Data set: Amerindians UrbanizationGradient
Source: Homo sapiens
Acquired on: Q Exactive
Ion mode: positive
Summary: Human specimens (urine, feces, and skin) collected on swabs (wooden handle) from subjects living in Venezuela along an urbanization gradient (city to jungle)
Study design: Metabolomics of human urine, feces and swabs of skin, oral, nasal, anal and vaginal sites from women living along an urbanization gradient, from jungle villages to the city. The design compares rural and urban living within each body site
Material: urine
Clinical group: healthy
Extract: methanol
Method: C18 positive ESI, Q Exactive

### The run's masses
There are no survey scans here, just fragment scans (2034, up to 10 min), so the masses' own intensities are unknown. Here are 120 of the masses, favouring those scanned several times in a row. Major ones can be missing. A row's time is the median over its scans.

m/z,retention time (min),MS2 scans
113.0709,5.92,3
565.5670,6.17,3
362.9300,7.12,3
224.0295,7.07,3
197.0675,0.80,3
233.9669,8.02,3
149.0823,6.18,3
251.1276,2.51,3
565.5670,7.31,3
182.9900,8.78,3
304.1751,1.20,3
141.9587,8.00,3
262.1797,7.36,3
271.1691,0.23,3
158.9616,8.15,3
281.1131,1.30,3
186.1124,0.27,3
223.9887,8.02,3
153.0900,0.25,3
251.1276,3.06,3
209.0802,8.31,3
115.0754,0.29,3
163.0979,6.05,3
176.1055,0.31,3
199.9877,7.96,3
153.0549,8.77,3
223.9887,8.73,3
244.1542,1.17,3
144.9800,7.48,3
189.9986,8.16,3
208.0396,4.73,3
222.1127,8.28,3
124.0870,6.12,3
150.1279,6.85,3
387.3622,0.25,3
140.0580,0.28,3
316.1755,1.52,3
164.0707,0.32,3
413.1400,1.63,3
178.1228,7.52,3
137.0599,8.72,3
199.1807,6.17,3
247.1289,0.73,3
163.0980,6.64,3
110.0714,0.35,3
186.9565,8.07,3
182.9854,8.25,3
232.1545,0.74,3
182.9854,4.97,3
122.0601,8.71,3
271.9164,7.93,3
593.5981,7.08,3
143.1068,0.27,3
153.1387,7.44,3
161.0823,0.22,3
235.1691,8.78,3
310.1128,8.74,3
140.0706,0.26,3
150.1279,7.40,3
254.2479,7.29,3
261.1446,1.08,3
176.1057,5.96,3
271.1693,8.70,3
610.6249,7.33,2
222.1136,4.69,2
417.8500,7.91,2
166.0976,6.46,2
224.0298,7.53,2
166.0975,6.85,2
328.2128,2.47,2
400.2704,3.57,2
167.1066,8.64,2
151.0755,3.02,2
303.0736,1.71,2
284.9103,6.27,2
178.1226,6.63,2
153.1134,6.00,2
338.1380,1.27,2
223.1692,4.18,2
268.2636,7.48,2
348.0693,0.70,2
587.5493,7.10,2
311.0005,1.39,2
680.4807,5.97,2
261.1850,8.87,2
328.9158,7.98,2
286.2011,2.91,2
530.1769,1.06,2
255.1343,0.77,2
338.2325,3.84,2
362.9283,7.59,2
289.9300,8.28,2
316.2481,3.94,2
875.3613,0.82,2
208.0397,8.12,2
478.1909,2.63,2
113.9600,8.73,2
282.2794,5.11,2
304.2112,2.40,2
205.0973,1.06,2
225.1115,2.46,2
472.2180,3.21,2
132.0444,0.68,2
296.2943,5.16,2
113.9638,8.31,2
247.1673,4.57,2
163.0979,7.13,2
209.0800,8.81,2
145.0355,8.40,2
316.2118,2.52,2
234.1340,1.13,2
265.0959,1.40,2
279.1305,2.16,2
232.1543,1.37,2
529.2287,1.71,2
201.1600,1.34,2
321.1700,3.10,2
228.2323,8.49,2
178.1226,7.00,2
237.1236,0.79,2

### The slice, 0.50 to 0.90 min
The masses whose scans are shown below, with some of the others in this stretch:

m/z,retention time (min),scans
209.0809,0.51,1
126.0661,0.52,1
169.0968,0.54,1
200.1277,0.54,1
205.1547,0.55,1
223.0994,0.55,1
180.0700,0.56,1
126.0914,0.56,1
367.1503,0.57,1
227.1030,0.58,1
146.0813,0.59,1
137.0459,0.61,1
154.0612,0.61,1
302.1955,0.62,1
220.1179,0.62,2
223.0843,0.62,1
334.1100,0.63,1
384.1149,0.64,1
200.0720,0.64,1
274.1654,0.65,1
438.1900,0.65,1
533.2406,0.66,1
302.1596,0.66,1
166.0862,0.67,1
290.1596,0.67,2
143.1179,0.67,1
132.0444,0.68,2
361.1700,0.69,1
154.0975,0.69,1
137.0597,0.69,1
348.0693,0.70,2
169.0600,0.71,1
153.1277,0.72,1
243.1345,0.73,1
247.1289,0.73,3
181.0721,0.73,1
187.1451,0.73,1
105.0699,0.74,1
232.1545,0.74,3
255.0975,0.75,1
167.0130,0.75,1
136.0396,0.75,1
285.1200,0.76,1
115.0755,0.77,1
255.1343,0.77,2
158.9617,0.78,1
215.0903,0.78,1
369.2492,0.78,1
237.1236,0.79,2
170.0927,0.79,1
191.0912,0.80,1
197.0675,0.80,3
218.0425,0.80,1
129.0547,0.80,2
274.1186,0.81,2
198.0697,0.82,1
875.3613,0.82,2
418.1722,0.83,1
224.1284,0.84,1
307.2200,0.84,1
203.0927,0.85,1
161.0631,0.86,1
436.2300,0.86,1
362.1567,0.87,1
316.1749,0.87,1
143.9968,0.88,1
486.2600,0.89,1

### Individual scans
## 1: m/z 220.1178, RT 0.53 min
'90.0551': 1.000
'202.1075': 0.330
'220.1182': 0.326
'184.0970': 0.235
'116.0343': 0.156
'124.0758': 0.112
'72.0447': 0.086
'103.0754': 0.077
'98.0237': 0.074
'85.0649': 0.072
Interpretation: Level 2: pantothenic acid | C9H17NO5 | [M+H]+ | CC(C)(CO)C(O)C(=O)NCCC(=O)O Regioisomers cannot be ruled out by MS2. Belongs to Organic oxygen compounds > Organooxygen compounds.
Peak formulas, by exact mass:
72.0447: C3H6NO+
85.0649: C5H9O+
90.0551: C3H8NO2+
98.0237: C4H4NO2+
103.0754: C5H11O2+
116.0343: C4H6NO3+
124.0758: C7H10NO+
184.0970: C9H14NO3+ (2 H2O lost)
202.1075: C9H16NO4+ (H2O lost)
220.1182: C9H18NO5+ (precursor)

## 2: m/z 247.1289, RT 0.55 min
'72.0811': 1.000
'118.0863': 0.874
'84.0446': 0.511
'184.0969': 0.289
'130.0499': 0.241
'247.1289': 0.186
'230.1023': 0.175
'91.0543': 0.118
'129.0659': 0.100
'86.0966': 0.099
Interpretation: Tentatively gamma-glutamylvaline, CC(C)C(NC(=O)CCC(N)C(=O)O)C(=O)O (C10H18N2O5, [M+H]+). Class: Carboxylic acids and derivatives.
Possible structures for C10H18N2O5 [M+H]+ (probability):
gamma-glutamylvaline, CC(C)C(NC(=O)CCC(N)C(=O)O)C(=O)O, p=0.70
2-amino-5-[[(1S)-1-carboxybutyl]amino]-5-oxopentanoic acid, CCCC(NC(=O)CCC(N)C(=O)O)C(=O)O, p=0.04
not listed, p=0.26
Peak formulas, by exact mass:
72.0811: C4H10N+
84.0446: C4H6NO+
86.0966: C5H12N+
91.0543: C7H7+
118.0863: C5H12NO2+
129.0659: C5H9N2O2+
130.0499: C5H8NO3+
184.0969: C9H14NO3+ (CH5NO2 lost)
230.1023: C10H16NO5+ (NH3 lost)
247.1289: C10H19N2O5+ (precursor)

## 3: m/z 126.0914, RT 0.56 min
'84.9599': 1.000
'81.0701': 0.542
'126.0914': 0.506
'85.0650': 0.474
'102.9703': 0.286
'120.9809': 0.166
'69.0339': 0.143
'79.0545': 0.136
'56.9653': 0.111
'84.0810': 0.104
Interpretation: Composition C7H12NO+; not identified further.

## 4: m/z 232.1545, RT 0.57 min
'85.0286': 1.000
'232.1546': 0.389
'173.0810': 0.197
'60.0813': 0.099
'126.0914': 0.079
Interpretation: [M+H]+ of CAR 4:0, C11H21NO4 (rule-based lipid annotation).
Peak formulas, by exact mass:
60.0813: C3H10N+
85.0286: C4H5O2+
126.0914: C7H12NO+
173.0810: C8H13O4+ (C3H9N lost)
232.1546: C11H22NO4+ (precursor)

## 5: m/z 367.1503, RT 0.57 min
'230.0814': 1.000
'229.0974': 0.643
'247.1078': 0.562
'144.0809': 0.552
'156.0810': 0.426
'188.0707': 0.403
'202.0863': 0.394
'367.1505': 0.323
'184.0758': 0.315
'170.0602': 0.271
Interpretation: Level 4: C17H22N2O7 | [M+H]+.
Peak formulas, by exact mass:
144.0809: C10H10N+
156.0810: C11H10N+
170.0602: C11H8NO+
184.0758: C12H10NO+
188.0707: C11H10NO2+
202.0863: C12H12NO2+
229.0974: C13H13N2O2+
230.0814: C13H12NO3+
247.1078: C13H15N2O3+
367.1505: C17H23N2O7+ (precursor)

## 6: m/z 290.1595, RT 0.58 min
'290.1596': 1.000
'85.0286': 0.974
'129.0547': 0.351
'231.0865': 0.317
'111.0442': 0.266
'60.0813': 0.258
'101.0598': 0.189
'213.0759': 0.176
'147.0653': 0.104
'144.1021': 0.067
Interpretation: CAR 6:1;O2, C13H23NO6, [M+H]+ (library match). Belongs to acylcarnitine.
Peak formulas, by exact mass:
60.0813: C3H10N+
85.0286: C4H5O2+
101.0598: C5H9O2+
111.0442: C6H7O2+
129.0547: C6H9O3+
144.1021: C7H14NO2+
213.0759: C10H13O5+
231.0865: C10H15O6+ (C3H9N lost)
290.1596: C13H24NO6+ (precursor)

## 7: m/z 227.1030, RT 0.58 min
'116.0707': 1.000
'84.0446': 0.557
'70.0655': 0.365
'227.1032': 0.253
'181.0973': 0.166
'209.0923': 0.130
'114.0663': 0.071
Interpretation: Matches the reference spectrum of PyroGlu-Pro. Formula C10H14N2O4, ion [M+H]+, structure O=C1CCC(C(=O)N2CCCC2C(=O)O)N1. No standard was run, so an isomer is possible. Class: Carboxylic acids and derivatives.
Peak formulas, by exact mass:
70.0655: C4H8N+ pyrrolinium (proline/pyrrolidine immonium)
84.0446: C4H6NO+
116.0707: C5H10NO2+
181.0973: C9H13N2O2+ (CH2O2 lost)
209.0923: C10H13N2O3+ (H2O lost)
227.1032: C10H15N2O4+ (precursor)

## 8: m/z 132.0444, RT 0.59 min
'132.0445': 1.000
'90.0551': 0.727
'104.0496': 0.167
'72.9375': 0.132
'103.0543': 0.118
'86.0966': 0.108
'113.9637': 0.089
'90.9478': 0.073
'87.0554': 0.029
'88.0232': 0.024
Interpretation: Ion formula probably C8H6NO+. Possibly formed in the source.

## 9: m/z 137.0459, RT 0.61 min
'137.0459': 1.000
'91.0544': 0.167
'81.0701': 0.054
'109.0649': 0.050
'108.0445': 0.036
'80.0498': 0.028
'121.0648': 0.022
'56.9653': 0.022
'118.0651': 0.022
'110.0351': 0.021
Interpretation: Likely formula C5H4N4O ([M+H]+, ion C5H5N4O+).

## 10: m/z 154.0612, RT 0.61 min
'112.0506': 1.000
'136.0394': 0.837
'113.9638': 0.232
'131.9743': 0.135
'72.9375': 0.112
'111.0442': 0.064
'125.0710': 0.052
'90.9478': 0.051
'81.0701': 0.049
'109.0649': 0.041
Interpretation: Likely formula C6H7N3O2 ([M+H]+, ion C6H8N3O2+).

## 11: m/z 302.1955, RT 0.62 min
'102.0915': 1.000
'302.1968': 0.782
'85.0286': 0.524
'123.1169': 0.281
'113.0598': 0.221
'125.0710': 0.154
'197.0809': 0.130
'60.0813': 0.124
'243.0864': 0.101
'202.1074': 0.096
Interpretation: acylcarnitine; CAR 8:1;O; C15H27NO5; [M+H]+.
Peak formulas, by exact mass:
60.0813: C3H10N+
85.0286: C4H5O2+
102.0915: C5H12NO+
113.0598: C6H9O2+
123.1169: C9H15+
202.1074: C9H16NO4+
302.1968: C15H28NO5+ (precursor)

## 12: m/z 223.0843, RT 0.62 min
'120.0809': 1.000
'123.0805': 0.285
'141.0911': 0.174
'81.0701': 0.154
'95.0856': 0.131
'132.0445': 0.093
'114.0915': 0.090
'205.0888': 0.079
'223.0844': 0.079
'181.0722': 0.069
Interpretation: Low-mass fragments fit 120.0809 C8H10N+, 114.0915 C6H12NO+, 81.0701 C6H9+.

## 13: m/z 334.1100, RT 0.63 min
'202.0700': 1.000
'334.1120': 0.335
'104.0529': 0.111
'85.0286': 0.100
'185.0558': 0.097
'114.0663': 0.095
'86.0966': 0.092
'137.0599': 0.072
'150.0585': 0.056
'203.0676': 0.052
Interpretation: Low-mass fragments fit 114.0663 C4H8N3O+, 86.0966 C5H12N+, 85.0286 C4H5O2+.

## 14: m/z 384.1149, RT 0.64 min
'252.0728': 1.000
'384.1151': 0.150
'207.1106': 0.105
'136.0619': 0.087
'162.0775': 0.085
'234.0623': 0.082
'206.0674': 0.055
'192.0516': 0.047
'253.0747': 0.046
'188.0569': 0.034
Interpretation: S-N6-succinyladenosine, C14H17N5O8, [M+H]+, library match (level 2). SMILES O=C(O)CC(Nc1ncnc2c1ncn2C1OC(CO)C(O)C1O)C(=O)O Isomers are not excluded. Belongs to Nucleosides, nucleotides, and analogues / Purine nucleosides.
Peak formulas, by exact mass:
136.0619: C5H6N5+ protonated adenine
162.0775: C7H8N5+
188.0569: C8H6N5O+
192.0516: C7H6N5O2+
206.0674: C8H8N5O2+
252.0728: C9H10N5O4+
384.1151: C14H18N5O8+ (precursor)

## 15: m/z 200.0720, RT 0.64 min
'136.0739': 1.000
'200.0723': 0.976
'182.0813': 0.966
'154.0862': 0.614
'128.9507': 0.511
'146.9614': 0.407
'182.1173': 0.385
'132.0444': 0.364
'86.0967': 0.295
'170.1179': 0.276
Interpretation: Ion formula probably C7H15NNaO2S+. Another ion of the same compound would help confirm this.

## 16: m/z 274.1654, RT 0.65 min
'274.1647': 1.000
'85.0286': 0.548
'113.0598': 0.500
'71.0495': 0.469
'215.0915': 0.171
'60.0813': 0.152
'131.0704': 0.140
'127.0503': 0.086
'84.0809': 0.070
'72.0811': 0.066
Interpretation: CAR 6:1;O, C13H23NO5, [M+H]+; acylcarnitine by its class-specific fragments.
Peak formulas, by exact mass:
60.0813: C3H10N+
71.0495: C4H7O+
72.0811: C4H10N+
84.0809: C5H10N+
85.0286: C4H5O2+
113.0598: C6H9O2+
131.0704: C6H11O3+
215.0915: C10H15O5+ (C3H9N lost)
274.1647: C13H24NO5+ (precursor)

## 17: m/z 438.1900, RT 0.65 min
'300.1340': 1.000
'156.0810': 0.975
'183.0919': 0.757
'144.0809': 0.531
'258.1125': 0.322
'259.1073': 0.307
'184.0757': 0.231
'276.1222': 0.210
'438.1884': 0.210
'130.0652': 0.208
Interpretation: Likely formula C20H27N3O8 ([M+H]+, ion C20H28N3O8+). A better scan would help confirm this.
Peak formulas, by exact mass:
130.0652: C9H8N+
144.0809: C10H10N+
156.0810: C11H10N+
183.0919: C12H11N2+
184.0757: C12H10NO+
258.1125: C15H16NO3+
259.1073: C14H15N2O3+
276.1222: C15H18NO4+
300.1340: C16H18N3O3+
438.1884: C20H28N3O8+ (precursor)

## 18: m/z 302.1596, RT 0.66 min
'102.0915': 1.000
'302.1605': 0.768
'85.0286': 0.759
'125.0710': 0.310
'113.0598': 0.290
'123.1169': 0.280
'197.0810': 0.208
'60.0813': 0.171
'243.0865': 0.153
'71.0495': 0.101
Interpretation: acylcarnitine; CAR 7:2;O2; C14H23NO6; [M+H]+. Only the carbons, unsaturation and extra oxygens of the chain are known.
Peak formulas, by exact mass:
60.0813: C3H10N+
71.0495: C4H7O+
85.0286: C4H5O2+
102.0915: C5H12NO+
113.0598: C6H9O2+
123.1169: C9H15+
197.0810: C10H13O4+
243.0865: C11H15O6+ (C3H9N lost)
302.1605: C14H24NO6+ (precursor)

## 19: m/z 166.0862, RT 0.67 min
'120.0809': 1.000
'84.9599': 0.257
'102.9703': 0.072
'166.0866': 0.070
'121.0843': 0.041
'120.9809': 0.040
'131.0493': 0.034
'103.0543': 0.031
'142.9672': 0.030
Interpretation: Likely Phenylalanine, NC(Cc1ccccc1)C(=O)O (C9H11NO2, [M+H]+).
Possible structures for C9H11NO2 [M+H]+ (probability):
Phenylalanine, NC(Cc1ccccc1)C(=O)O, p=0.83
not listed, p=0.17
Peak formulas, by exact mass:
120.0809: C8H10N+ phenylalanine immonium
166.0866: C9H12NO2+ (precursor)

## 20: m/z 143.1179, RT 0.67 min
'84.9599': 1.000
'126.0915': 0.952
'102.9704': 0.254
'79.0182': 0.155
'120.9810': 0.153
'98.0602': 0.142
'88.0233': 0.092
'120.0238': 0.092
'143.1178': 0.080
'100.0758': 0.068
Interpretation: Composition C7H15N2O+; not identified further. Much of the strong signal is not assigned to this ion.

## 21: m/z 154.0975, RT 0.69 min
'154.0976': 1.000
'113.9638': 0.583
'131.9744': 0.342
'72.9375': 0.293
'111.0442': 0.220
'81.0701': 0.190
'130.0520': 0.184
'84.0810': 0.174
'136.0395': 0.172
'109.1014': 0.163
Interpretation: Ion formula probably C7H12N3O+. Much of the strong signal is not assigned to this ion.

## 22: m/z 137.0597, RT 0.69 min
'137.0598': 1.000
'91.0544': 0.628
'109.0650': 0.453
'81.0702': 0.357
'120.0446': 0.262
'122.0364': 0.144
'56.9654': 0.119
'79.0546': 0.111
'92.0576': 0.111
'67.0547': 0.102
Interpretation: Composition C8H9O2+; not identified further. Possibly formed in the source.
Peak formulas, by exact mass:
67.0547: C5H7+ (C3H2O2 lost)
79.0546: C6H7+ (C2H2O2 lost)
81.0702: C6H9+ (C2O2 lost)
91.0544: C7H7+ (CH2O2 lost)
109.0650: C7H9O+ (CO lost)
122.0364: C7H6O2+•
137.0598: C8H9O2+ (precursor)

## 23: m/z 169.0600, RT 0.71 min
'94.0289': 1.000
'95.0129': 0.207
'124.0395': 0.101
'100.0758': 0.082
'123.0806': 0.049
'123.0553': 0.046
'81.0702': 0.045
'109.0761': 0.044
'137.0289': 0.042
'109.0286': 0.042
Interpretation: Likely formula C7H8N2O3 ([M+H]+, ion C7H9N2O3+).
Peak formulas, by exact mass:
81.0702: C6H9+ (CN2O3 lost)
94.0289: C5H4NO+ (C2H5NO2 lost)
95.0129: C5H3O2+ (C2H6N2O lost)
109.0286: C6H5O2+ (CH4N2O lost)
123.0553: C6H7N2O+ (CH2O2 lost)
124.0395: C6H6NO2+ (CH3NO lost)

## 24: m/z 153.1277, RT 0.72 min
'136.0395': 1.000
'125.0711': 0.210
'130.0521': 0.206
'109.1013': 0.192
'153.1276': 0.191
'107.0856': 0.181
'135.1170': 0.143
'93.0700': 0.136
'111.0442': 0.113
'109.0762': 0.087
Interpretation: Composition C10H17O+; not identified further. Much of the strong signal is not assigned to this ion.

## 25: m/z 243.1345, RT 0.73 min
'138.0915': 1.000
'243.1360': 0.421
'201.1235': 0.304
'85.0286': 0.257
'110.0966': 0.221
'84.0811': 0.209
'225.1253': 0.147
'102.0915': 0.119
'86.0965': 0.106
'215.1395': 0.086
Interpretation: Composition C11H19N2O4+; not identified further. Class: Carboxylic acids and derivatives.
Possible structures (probability):
Naepl, CC(=O)NC(CCCCNC=CC=O)C(=O)O as [M+H]+, p=0.28
CC(=O)NC(CCCCNC(C)C(=O)O)C(=O)O as [M+H-H2O]+, p=0.22
not listed, p=0.50
Peak formulas, by exact mass:
84.0811: C5H10N+
85.0286: C4H5O2+
86.0965: C5H12N+
102.0915: C5H12NO+
110.0966: C7H12N+
138.0915: C8H12NO+
201.1235: C9H17N2O3+ (C2H2O lost)
215.1395: C10H19N2O3+ (CO lost)
243.1360: C11H19N2O4+ (precursor)

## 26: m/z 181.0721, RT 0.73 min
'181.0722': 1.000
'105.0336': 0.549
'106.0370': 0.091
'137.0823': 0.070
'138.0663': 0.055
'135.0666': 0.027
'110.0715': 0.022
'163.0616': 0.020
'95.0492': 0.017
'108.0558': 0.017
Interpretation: Composition C7H9N4O2+; not identified further.

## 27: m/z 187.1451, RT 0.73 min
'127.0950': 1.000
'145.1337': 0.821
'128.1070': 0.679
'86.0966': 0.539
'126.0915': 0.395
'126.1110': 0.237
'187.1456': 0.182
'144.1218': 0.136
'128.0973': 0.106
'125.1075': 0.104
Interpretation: Ion formula probably C9H19N2O2+. Class: Carboxylic acids and derivatives. A better scan would help confirm this.
Peak formulas, by exact mass:
86.0966: C5H12N+
125.1075: C7H13N2+ (C2H6O2 lost)
126.0915: C7H12NO+ (C2H7NO lost)
128.1070: C7H14NO+ (C2H5NO lost)
145.1337: C7H17N2O+ (C2H2O lost)
187.1456: C9H19N2O2+ (precursor)

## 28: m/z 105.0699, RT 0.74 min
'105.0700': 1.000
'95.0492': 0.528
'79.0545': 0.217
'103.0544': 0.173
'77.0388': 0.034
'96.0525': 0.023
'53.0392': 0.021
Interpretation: Composition C8H9+; not identified further. Possibly formed in the source.

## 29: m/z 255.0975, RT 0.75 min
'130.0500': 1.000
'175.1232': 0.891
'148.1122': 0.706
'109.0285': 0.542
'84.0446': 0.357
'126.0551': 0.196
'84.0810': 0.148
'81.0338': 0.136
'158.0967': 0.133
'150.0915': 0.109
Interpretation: Composition C11H15N2O5+; not identified further. Class: Carboxylic acids and derivatives.
Peak formulas, by exact mass:
81.0338: C5H5O+
84.0446: C4H6NO+
84.0810: C5H10N+
109.0285: C6H5O2+
126.0551: C6H8NO2+
130.0500: C5H8NO3+
148.1122: C10H14N+
150.0915: C9H12NO+

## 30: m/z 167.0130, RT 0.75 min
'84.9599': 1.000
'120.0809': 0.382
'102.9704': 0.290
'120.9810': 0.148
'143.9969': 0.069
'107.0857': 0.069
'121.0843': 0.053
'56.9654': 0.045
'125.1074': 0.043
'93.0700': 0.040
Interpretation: Reads as calcium adduct ion (CaC5H7N2O2+). A better scan would help confirm this.

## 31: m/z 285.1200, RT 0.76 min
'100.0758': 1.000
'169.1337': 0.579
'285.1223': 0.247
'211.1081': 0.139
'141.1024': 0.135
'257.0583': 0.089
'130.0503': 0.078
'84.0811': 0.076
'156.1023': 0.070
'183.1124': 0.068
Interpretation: Low-mass fragments fit 156.1023 C8H14NO2+, 130.0503 C5H8NO3+, 100.0758 C5H10NO+, 84.0811 C5H10N+. Candidate ion formulas, none certain: C11H17N4O5+ 0.14.

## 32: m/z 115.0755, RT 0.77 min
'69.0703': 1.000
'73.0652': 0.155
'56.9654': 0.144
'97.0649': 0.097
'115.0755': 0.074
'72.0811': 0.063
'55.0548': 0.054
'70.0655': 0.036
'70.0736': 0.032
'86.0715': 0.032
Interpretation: Likely formula C6H10O2 ([M+H]+, ion C6H11O2+). Class: Lactones.
Possible structures for C6H10O2 [M+H]+ (probability):
Caprolactone, O=C1CCCCCO1, p=0.27
5-Hexanolide, CC1CCCC(=O)O1, p=0.05
Gamma-Caprolactone, CCC1CCC(=O)O1, p=0.04
not listed, p=0.64
Peak formulas, by exact mass:
55.0548: C4H7+ (C2H4O2 lost)
69.0703: C5H9+ (CH2O2 lost)
73.0652: C4H9O+ (C2H2O lost)
97.0649: C6H9O+ (H2O lost)
115.0755: C6H11O2+ (precursor)

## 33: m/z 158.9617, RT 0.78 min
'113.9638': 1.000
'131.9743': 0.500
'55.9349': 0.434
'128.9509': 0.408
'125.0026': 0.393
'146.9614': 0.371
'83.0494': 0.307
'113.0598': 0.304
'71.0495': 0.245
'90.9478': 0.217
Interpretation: Reads as salt cluster ion.

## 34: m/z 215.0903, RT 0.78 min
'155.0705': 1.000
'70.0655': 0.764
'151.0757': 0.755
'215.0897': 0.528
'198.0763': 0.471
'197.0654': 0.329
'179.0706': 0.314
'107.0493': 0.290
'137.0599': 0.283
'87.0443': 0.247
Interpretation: Low-mass fragments fit 155.0705 C8H11O3+, 107.0493 C7H7O+, 87.0443 C4H7O2+, 70.0655 C4H8N+.

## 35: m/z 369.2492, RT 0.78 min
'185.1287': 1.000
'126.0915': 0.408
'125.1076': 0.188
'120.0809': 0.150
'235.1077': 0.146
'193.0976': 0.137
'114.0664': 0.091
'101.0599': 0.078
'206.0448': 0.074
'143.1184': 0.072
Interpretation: Composition C18H33N4O4+; not identified further.
Peak formulas, by exact mass:
101.0599: C5H9O2+
114.0664: C4H8N3O+
120.0809: C8H10N+
125.1076: C7H13N2+
126.0915: C7H12NO+
143.1184: C7H15N2O+
185.1287: C9H17N2O2+
193.0976: C10H13N2O2+

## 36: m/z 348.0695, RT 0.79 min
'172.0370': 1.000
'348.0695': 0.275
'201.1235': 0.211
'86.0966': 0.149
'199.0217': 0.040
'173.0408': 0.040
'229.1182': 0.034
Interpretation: Likely formula C14H15NO8 ([M+Na]+, ion C14H15NNaO8+). Class: Organooxygen compounds.
Possible structures for C14H15NO8 [M+Na]+ (probability):
Dihyroxy-1H-indole glucuronide I, O=C(O)C1OC(Oc2cc3[nH]ccc3cc2O)C(O)C(O)C1O, p=0.08
O=C1Nc2ccccc2C1OC1OC(C(=O)O)C(O)C(O)C1O (in silico), p=0.05
not listed, p=0.87
Peak formulas, by exact mass:
172.0370: C8H7NNaO2+
199.0217: C6H8NaO6+
348.0695: C14H15NNaO8+ (precursor)

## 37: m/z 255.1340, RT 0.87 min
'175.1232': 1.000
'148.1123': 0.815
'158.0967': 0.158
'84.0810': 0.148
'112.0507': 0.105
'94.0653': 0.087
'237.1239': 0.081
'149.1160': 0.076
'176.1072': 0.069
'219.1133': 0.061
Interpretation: Tentatively pyrraline, NC(CCCCn1c(C=O)ccc1CO)C(=O)O (C12H18N2O4, [M+H]+). Class: Carboxylic acids and derivatives.
Possible structures for C12H18N2O4 [M+H]+ (probability):
pyrraline, NC(CCCCn1c(C=O)ccc1CO)C(=O)O, p=0.69
NC(CCCCc1cc(CO)[nH]c1C=O)C(=O)O, p=0.04
not listed, p=0.27
Peak formulas, by exact mass:
84.0810: C5H10N+
94.0653: C6H8N+
148.1123: C10H14N+
158.0967: C11H12N+
175.1232: C11H15N2+ (CH4O4 lost)
176.1072: C11H14NO+ (CH5NO3 lost)
219.1133: C12H15N2O2+ (2 H2O lost)
237.1239: C12H17N2O3+ (H2O lost)

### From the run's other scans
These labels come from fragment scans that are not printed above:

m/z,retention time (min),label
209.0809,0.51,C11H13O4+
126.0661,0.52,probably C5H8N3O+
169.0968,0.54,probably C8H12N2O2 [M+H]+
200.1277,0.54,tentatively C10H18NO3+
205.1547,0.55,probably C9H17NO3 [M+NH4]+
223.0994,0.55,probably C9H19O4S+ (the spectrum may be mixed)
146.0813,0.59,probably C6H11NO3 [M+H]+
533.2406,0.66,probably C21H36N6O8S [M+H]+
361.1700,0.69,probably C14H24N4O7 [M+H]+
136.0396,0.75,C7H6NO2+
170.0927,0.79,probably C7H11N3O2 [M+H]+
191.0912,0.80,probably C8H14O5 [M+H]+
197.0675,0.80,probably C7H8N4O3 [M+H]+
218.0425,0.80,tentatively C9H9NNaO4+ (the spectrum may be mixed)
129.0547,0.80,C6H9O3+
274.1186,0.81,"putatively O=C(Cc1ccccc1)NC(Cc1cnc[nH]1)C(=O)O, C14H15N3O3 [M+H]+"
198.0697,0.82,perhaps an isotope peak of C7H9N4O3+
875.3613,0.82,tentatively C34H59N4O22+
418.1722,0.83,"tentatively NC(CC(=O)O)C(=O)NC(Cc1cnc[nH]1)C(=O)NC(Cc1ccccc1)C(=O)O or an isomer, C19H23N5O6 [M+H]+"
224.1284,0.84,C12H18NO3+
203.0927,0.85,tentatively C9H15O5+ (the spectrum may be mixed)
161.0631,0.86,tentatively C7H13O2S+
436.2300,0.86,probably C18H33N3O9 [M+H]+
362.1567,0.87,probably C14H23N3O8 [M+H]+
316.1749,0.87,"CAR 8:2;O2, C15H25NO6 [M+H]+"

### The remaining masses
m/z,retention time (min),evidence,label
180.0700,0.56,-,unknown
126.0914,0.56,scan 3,probably C7H12NO+
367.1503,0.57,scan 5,probably C17H22N2O7 [M+H]+
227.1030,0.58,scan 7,"putatively PyroGlu-Pro, C10H14N2O4 [M+H]+"
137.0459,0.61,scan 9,probably C5H4N4O [M+H]+
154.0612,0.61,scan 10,probably C6H7N3O2 [M+H]+
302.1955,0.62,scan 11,"CAR 8:1;O, C15H27NO5 [M+H]+"
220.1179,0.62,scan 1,"putatively pantothenic acid, C9H17NO5 [M+H]+"
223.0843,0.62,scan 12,unknown
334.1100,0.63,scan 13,unknown
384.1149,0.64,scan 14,"putatively S-N6-succinyladenosine, C14H17N5O8 [M+H]+"
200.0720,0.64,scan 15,tentatively C7H15NNaO2S+
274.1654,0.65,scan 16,"CAR 6:1;O, C13H23NO5 [M+H]+"
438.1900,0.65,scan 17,probably C20H27N3O8 [M+H]+
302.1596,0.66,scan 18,"CAR 7:2;O2, C14H23NO6 [M+H]+"
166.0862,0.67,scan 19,"likely Phenylalanine, C9H11NO2 [M+H]+"
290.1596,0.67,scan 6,"putatively CAR 6:1;O2, C13H23NO6 [M+H]+"
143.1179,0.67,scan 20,probably C7H15N2O+ (the spectrum may be mixed)
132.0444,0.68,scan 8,tentatively C8H6NO+
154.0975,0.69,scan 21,tentatively C7H12N3O+ (the spectrum may be mixed)
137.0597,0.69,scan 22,C8H9O2+
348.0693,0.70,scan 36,probably C14H15NO8 [M+Na]+
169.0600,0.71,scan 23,probably C7H8N2O3 [M+H]+
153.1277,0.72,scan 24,probably C10H17O+ (the spectrum may be mixed)
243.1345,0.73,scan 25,C11H19N2O4+
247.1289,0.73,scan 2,"tentatively gamma-glutamylvaline, C10H18N2O5 [M+H]+"
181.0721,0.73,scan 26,probably C7H9N4O2+
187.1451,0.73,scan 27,tentatively C9H19N2O2+
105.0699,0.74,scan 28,probably C8H9+
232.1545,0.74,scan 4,"CAR 4:0, C11H21NO4 [M+H]+"
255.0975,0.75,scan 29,C11H15N2O5+
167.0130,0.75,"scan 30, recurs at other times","probably a calcium adduct ion (perhaps background, or a peak's tail)"
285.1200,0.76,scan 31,unknown
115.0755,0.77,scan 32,probably C6H10O2 [M+H]+
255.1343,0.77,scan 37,"tentatively pyrraline, C12H18N2O4 [M+H]+"
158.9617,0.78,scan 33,probably a salt cluster ion
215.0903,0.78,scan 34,unknown
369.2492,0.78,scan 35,C18H33N4O4+
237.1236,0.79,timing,probably [M+H-H2O]+ of the molecule that gives 255.1343 (tentatively pyrraline)
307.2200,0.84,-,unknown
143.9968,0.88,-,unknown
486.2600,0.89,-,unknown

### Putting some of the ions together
- At 0.77 min, 2 masses probably come from one molecule, tentatively pyrraline (C12H18N2O4): 255.1343 [M+H]+ and 237.1236 [M+H-H2O]+.